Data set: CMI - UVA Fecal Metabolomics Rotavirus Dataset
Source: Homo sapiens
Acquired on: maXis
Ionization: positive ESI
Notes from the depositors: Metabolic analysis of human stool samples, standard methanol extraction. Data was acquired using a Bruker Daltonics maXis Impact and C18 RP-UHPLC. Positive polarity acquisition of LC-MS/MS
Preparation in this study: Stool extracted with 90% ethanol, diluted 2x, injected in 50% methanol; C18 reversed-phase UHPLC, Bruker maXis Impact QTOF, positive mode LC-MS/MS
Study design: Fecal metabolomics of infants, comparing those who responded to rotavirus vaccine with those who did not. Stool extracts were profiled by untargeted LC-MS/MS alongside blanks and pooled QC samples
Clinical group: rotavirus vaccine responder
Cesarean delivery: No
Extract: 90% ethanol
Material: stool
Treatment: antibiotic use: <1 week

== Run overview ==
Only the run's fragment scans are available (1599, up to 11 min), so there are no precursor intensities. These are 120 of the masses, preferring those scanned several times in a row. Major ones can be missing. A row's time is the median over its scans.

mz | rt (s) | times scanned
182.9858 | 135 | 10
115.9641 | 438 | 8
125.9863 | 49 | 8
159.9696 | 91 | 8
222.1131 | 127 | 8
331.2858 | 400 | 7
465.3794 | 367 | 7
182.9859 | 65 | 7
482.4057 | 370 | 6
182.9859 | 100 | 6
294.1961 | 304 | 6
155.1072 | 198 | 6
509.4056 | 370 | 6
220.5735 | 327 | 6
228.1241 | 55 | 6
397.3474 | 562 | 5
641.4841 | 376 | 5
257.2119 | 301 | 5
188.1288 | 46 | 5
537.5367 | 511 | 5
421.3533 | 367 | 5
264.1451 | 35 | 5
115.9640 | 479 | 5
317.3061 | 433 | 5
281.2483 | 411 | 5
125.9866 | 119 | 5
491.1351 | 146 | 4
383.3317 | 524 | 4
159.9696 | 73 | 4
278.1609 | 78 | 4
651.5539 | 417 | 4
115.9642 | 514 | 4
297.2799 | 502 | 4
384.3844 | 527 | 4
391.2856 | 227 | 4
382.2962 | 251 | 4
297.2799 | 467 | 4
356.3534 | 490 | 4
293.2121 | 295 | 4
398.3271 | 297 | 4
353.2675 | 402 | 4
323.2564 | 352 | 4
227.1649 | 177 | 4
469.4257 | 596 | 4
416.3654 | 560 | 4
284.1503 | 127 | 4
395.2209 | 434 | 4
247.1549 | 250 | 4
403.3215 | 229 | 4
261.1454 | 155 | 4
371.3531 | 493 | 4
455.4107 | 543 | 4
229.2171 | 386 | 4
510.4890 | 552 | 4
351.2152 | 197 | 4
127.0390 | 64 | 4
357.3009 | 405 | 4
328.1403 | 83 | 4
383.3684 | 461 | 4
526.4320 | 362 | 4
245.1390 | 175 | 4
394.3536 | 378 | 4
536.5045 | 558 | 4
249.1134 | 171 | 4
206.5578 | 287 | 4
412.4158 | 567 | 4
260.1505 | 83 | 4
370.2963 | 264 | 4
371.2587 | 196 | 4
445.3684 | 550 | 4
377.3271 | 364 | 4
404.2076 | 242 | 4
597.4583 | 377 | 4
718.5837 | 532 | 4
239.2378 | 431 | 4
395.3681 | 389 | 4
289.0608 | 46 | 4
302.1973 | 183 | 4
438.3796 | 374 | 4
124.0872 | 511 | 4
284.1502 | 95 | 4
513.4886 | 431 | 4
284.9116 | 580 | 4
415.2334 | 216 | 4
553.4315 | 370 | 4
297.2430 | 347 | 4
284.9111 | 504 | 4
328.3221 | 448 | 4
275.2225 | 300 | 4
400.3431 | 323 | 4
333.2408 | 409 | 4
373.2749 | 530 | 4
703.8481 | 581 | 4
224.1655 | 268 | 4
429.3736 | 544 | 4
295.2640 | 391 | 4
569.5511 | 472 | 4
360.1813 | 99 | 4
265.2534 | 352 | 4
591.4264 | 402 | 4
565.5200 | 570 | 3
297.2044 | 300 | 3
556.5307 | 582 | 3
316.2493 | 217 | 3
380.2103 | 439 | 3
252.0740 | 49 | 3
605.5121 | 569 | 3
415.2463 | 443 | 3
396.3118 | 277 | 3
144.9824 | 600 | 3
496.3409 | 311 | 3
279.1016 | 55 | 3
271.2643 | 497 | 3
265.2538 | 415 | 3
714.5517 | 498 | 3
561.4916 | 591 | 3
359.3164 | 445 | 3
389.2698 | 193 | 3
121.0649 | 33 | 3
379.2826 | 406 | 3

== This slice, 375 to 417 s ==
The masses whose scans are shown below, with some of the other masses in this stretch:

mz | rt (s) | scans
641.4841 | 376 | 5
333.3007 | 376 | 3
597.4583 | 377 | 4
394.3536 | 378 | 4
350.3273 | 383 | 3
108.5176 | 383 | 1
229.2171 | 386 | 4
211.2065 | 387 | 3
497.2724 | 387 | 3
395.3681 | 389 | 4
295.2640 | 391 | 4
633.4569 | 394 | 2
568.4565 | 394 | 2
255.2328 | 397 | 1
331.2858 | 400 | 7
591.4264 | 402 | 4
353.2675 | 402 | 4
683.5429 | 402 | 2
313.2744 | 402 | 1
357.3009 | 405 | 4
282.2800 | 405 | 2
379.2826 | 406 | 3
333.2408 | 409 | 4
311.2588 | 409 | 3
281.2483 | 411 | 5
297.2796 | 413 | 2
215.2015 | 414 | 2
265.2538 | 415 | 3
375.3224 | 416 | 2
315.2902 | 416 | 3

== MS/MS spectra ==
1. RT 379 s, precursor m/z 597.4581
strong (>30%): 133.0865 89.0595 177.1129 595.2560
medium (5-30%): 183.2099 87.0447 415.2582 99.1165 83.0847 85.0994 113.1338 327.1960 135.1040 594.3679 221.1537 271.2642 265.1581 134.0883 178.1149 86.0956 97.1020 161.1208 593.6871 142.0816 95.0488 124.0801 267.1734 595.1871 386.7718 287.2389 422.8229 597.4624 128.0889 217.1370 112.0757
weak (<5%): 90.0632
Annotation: Ion C31H65O10+, likely [M+H]+ of C31H64O10; structure open. Estimated probability 0.94.
Chance of each structure for C31H64O10 [M+H]+: 0.26 CCCCCCCCCCCCCOCCOCCOCCOCCOCCOCCOCCOCCOCCO | 0.04 CC(C)CCCCCCCCCCOCCOCCOCCOCCOCCOCCOCCOCCOCCO | 0.03 CCCCCCCCCCC(C)COCCOCCOCCOCCOCCOCCOCCOCCOCCO | 0.67 other
Peak formulas, by exact mass: m/z 597.4624 C31H65O10+ precursor | m/z 271.2642 C17H35O2+ | m/z 267.1734 C19H23O+ | m/z 265.1581 C19H21O+ | m/z 221.1537 C14H21O2+ | m/z 177.1129 C8H17O4+ | m/z 133.0865 C6H13O3+ | m/z 99.1165 C7H15+ | m/z 97.1020 C7H13+ | m/z 95.0488 C6H7O+ | m/z 89.0595 C4H9O2+ | m/z 87.0447 C4H7O2+ | m/z 83.0847 C6H11+

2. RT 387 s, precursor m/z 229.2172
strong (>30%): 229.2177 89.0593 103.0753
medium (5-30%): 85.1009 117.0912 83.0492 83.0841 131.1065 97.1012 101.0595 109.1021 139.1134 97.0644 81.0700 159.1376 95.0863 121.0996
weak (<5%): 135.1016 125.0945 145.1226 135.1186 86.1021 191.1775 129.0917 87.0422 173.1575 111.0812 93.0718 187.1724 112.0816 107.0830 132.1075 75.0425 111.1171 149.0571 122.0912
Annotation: Ion C14H29O2+, likely [M+H]+ of C14H28O2; structure open. Estimated probability 0.97. Class: Fatty Acyls.
Chance of each structure for C14H28O2 [M+H]+: 0.08 Ethyl dodecanoate, CCCCCCCCCCCC(=O)OCC | 0.07 Myristic acid, CCCCCCCCCCCCCC(=O)O | 0.85 other
Peak formulas, by exact mass: m/z 229.2177 C14H29O2+ precursor | m/z 159.1376 C9H19O2+ (loss of C5H10) | m/z 145.1226 C8H17O2+ (loss of C6H12) | m/z 131.1065 C7H15O2+ (loss of C7H14) | m/z 129.0917 C7H13O2+ | m/z 117.0912 C6H13O2+ | m/z 111.1171 C8H15+ | m/z 111.0812 C7H11O+ | m/z 109.1021 C8H13+ | m/z 103.0753 C5H11O2+ | m/z 101.0595 C5H9O2+ | m/z 97.1012 C7H13+ | m/z 97.0644 C6H9O+ | m/z 95.0863 C7H11+ | m/z 85.1009 C6H13+ | m/z 83.0492 C5H7O+ | m/z 81.0700 C6H9+

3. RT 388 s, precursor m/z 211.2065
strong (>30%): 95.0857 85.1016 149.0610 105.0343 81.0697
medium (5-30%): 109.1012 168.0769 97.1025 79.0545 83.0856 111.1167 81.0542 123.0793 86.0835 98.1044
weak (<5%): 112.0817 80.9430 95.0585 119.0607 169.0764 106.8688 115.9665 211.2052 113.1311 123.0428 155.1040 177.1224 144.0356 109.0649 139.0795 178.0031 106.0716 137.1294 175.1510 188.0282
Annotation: Ion formula C14H27O+; adduct and structure open. Estimated probability 0.99.
Peak formulas, by exact mass: m/z 211.2052 C14H27O+ precursor | m/z 111.1167 C8H15+ | m/z 109.1012 C8H13+ | m/z 95.0857 C7H11+ | m/z 85.1016 C6H13+ | m/z 83.0856 C6H11+ | m/z 81.0697 C6H9+ | m/z 79.0545 C6H7+

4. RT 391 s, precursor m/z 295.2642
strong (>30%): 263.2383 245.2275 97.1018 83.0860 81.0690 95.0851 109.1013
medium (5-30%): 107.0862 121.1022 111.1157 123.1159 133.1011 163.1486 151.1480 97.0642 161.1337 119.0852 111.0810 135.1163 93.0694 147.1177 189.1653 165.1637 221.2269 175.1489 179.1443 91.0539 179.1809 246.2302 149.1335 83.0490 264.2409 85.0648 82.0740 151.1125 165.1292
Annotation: Ion formula C19H35O2+; adduct and structure open. Estimated probability 1.00.
Peak formulas, by exact mass: m/z 263.2383 C18H31O+ (loss of CH4O) | m/z 245.2275 C18H29+ | m/z 221.2269 C16H29+ (loss of C3H6O2) | m/z 165.1637 C12H21+ | m/z 163.1486 C12H19+ | m/z 151.1480 C11H19+ | m/z 151.1125 C10H15O+ | m/z 149.1335 C11H17+ | m/z 147.1177 C11H15+ | m/z 135.1163 C10H15+ | m/z 133.1011 C10H13+ | m/z 121.1022 C9H13+ | m/z 119.0852 C9H11+ | m/z 111.0810 C7H11O+ | m/z 109.1013 C8H13+ | m/z 107.0862 C8H11+ | m/z 97.1018 C7H13+ | m/z 97.0642 C6H9O+ | m/z 95.0851 C7H11+ | m/z 93.0694 C7H9+ | m/z 91.0539 C7H7+ | m/z 85.0648 C5H9O+ | m/z 83.0860 C6H11+ | m/z 83.0490 C5H7O+ | m/z 81.0690 C6H9+

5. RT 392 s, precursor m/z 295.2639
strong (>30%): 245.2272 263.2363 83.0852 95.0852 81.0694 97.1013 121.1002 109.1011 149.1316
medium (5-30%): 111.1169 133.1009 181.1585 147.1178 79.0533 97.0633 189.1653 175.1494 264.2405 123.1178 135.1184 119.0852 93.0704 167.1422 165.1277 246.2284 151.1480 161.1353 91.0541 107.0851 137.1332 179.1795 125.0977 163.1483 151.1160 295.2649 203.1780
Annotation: Ion formula C19H35O2+; adduct and structure open. Estimated probability 1.00. Class: Fatty Acyls.
Peak formulas, by exact mass: m/z 295.2649 C19H35O2+ precursor | m/z 263.2363 C18H31O+ (loss of CH4O) | m/z 245.2272 C18H29+ | m/z 181.1585 C12H21O+ | m/z 179.1795 C13H23+ | m/z 165.1277 C11H17O+ | m/z 163.1483 C12H19+ | m/z 151.1480 C11H19+ | m/z 147.1178 C11H15+ | m/z 137.1332 C10H17+ | m/z 133.1009 C10H13+ | m/z 123.1178 C9H15+ | m/z 119.0852 C9H11+ | m/z 111.1169 C8H15+ | m/z 109.1011 C8H13+ | m/z 107.0851 C8H11+ | m/z 97.1013 C7H13+ | m/z 95.0852 C7H11+ | m/z 93.0704 C7H9+ | m/z 91.0541 C7H7+ | m/z 83.0852 C6H11+ | m/z 81.0694 C6H9+

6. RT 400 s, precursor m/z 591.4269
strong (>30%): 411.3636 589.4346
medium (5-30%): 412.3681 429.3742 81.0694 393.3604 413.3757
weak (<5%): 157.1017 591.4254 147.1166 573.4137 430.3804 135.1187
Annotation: Ion C35H59O7+, likely [M+H]+ of C35H58O7; structure open. Estimated probability 0.91.
Chance of each structure for C35H58O7 [M+H]+: 0.47 CCC(CCC(C)C1CCC2C3C(=O)C=C4CC(OC5OC(CO)C(O)C(O)C5O)CCC4(C)C3CCC12C)C(C)C | 0.53 other
Peak formulas, by exact mass: m/z 591.4254 C35H59O7+ precursor | m/z 429.3742 C29H49O2+ | m/z 411.3636 C29H47O+ | m/z 157.1017 C12H13+ | m/z 147.1166 C11H15+ | m/z 81.0694 C6H9+

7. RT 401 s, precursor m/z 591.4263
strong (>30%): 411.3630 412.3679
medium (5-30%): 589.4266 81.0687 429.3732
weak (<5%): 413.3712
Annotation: Ion C35H59O7+, likely [M+H]+ of C35H58O7; structure open. Estimated probability 0.93.
Chance of each structure for C35H58O7 [M+H]+: 0.47 CCC(CCC(C)C1CCC2C3C(=O)C=C4CC(OC5OC(CO)C(O)C(O)C5O)CCC4(C)C3CCC12C)C(C)C | 0.53 other
Peak formulas, by exact mass: m/z 429.3732 C29H49O2+ | m/z 411.3630 C29H47O+

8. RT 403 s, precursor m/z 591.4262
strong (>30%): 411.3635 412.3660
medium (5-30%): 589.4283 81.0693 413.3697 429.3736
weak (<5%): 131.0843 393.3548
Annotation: Ion C35H59O7+, likely [M+H]+ of C35H58O7; structure open. Estimated probability 0.92.
Chance of each structure for C35H58O7 [M+H]+: 0.47 CCC(CCC(C)C1CCC2C3C(=O)C=C4CC(OC5OC(CO)C(O)C(O)C5O)CCC4(C)C3CCC12C)C(C)C | 0.53 other
Peak formulas, by exact mass: m/z 429.3736 C29H49O2+ | m/z 411.3635 C29H47O+ | m/z 81.0693 C6H9+

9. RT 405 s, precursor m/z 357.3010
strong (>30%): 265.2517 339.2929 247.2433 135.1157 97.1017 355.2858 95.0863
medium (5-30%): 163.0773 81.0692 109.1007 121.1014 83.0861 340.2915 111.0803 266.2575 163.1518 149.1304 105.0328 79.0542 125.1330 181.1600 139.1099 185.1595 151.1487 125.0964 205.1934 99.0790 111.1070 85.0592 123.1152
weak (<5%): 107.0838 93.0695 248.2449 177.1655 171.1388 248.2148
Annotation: Ion C21H41O4+, likely [M+H]+ of C21H40O4; structure open. Estimated probability 0.95.
Peak formulas, by exact mass: m/z 265.2517 C18H33O+ (loss of C3H8O3) | m/z 247.2433 C18H31+ | m/z 171.1388 C10H19O2+ | m/z 151.1487 C11H19+ | m/z 125.1330 C9H17+ | m/z 125.0964 C8H13O+ | m/z 121.1014 C9H13+ | m/z 111.0803 C7H11O+ | m/z 109.1007 C8H13+ | m/z 105.0328 C7H5O+ | m/z 97.1017 C7H13+ | m/z 95.0863 C7H11+ | m/z 93.0695 C7H9+ | m/z 83.0861 C6H11+ | m/z 81.0692 C6H9+ | m/z 79.0542 C6H7+

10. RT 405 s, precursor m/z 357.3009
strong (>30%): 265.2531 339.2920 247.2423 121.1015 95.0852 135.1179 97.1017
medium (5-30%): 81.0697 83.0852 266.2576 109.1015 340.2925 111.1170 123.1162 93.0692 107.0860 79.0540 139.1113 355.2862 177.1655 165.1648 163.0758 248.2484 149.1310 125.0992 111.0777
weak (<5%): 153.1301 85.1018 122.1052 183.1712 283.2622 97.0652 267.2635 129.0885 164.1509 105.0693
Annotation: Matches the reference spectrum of MG 18:1: C21H40O4, ion [M+H]+.
Peak formulas, by exact mass: m/z 283.2622 C18H35O2+ (loss of C3H6O2) | m/z 265.2531 C18H33O+ (loss of C3H8O3) | m/z 247.2423 C18H31+ | m/z 165.1648 C12H21+ | m/z 139.1113 C9H15O+ | m/z 135.1179 C10H15+ | m/z 123.1162 C9H15+ | m/z 121.1015 C9H13+ | m/z 111.1170 C8H15+ | m/z 109.1015 C8H13+ | m/z 107.0860 C8H11+ | m/z 97.1017 C7H13+ | m/z 97.0652 C6H9O+ | m/z 95.0852 C7H11+ | m/z 93.0692 C7H9+ | m/z 85.1018 C6H13+ | m/z 83.0852 C6H11+ | m/z 81.0697 C6H9+ | m/z 79.0540 C6H7+

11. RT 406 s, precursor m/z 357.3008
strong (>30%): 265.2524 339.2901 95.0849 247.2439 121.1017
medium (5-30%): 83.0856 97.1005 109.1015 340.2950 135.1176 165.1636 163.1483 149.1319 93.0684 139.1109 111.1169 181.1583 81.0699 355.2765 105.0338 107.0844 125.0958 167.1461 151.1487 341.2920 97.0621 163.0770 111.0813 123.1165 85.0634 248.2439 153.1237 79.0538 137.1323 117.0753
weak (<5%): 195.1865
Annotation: [M+H]+ of MG 18:1, C21H40O4; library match, given at the level the spectrum supports.
Peak formulas, by exact mass: m/z 339.2901 C21H39O3+ (loss of H2O) | m/z 265.2524 C18H33O+ (loss of C3H8O3) | m/z 165.1636 C12H21+ | m/z 163.1483 C12H19+ | m/z 151.1487 C11H19+ | m/z 149.1319 C11H17+ | m/z 139.1109 C9H15O+ | m/z 137.1323 C10H17+ | m/z 135.1176 C10H15+ | m/z 125.0958 C8H13O+ | m/z 123.1165 C9H15+ | m/z 121.1017 C9H13+ | m/z 111.1169 C8H15+ | m/z 111.0813 C7H11O+ | m/z 109.1015 C8H13+ | m/z 97.1005 C7H13+ | m/z 95.0849 C7H11+ | m/z 83.0856 C6H11+ | m/z 81.0699 C6H9+ | m/z 79.0538 C6H7+

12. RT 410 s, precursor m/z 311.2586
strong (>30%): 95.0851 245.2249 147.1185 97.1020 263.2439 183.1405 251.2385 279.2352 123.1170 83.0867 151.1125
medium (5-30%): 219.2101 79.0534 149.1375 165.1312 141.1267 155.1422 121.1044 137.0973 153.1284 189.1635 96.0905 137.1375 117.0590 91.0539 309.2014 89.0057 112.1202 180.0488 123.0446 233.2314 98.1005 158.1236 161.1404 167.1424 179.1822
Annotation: Ion formula C19H35O3+; adduct and structure open.

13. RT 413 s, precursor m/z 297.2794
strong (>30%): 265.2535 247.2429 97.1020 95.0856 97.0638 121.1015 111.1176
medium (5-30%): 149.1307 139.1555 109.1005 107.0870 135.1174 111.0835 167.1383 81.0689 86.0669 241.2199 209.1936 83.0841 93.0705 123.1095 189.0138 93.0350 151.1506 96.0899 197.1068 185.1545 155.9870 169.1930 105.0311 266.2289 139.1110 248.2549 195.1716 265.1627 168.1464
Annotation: Ion formula C19H37O2+; adduct and structure open. Estimated probability 0.99.
Peak formulas, by exact mass: m/z 265.2535 C18H33O+ (loss of CH4O) | m/z 247.2429 C18H31+ | m/z 185.1545 C11H21O2+ | m/z 139.1110 C9H15O+ | m/z 135.1174 C10H15+ | m/z 121.1015 C9H13+ | m/z 111.1176 C8H15+ | m/z 109.1005 C8H13+ | m/z 97.1020 C7H13+ | m/z 95.0856 C7H11+ | m/z 93.0705 C7H9+

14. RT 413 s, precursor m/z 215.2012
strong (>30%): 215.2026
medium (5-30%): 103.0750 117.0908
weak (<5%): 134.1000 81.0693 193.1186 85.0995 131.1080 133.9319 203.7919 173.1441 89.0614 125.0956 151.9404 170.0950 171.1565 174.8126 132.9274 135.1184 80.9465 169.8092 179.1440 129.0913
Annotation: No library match. Tentative formulas, best first: C13H27O2+ 0.09. Small ions: 129.0913 C7H13O2+.

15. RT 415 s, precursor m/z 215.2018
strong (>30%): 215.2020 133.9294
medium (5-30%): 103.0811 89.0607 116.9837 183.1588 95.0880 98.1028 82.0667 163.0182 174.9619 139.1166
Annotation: Ion formula C13H27O2+; adduct and structure open. This scan alone may not settle the call. Much of the strong signal is not assigned to this ion.

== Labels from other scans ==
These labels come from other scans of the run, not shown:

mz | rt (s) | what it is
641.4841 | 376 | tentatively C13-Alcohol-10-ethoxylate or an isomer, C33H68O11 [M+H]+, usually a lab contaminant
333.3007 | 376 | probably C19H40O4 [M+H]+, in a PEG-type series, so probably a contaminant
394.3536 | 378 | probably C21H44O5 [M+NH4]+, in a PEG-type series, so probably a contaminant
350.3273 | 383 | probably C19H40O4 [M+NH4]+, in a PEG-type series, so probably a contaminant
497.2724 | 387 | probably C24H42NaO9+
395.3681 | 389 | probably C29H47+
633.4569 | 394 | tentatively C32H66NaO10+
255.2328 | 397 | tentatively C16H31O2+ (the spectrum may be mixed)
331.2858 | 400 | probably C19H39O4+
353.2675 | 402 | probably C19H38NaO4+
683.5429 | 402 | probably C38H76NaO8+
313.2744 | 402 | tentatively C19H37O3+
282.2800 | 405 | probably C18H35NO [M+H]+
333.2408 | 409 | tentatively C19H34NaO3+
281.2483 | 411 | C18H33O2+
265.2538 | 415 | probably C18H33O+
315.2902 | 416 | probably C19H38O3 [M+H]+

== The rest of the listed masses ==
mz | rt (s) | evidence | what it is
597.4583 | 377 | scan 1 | probably C31H64O10 [M+H]+, in a PEG-type series, so probably a contaminant
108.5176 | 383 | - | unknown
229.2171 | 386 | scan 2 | probably C14H28O2 [M+H]+
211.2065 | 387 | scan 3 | C14H27O+
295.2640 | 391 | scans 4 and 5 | C19H35O2+
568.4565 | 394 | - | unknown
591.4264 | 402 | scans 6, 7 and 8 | probably C35H58O7 [M+H]+
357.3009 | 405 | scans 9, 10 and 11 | putatively MG 18:1, C21H40O4 [M+H]+
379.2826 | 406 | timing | probably [M+Na]+ of the molecule that gives 357.3009 (putatively MG 18:1)
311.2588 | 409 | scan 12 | probably C19H35O3+
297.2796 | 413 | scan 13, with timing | probably [M+H-H2O]+ of the molecule that gives 315.2902 (C19H38O3)
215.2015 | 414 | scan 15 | probably C13H27O2+ (the spectrum may be mixed)
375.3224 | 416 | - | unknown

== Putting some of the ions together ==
- At 405 s, 2 masses probably come from one molecule, putatively MG 18:1 (C21H40O4): 357.3009 [M+H]+ and 379.2826 [M+Na]+.
- At 416 s, 2 masses probably come from one molecule, C19H38O3: 315.2902 [M+H]+ and 297.2796 [M+H-H2O]+.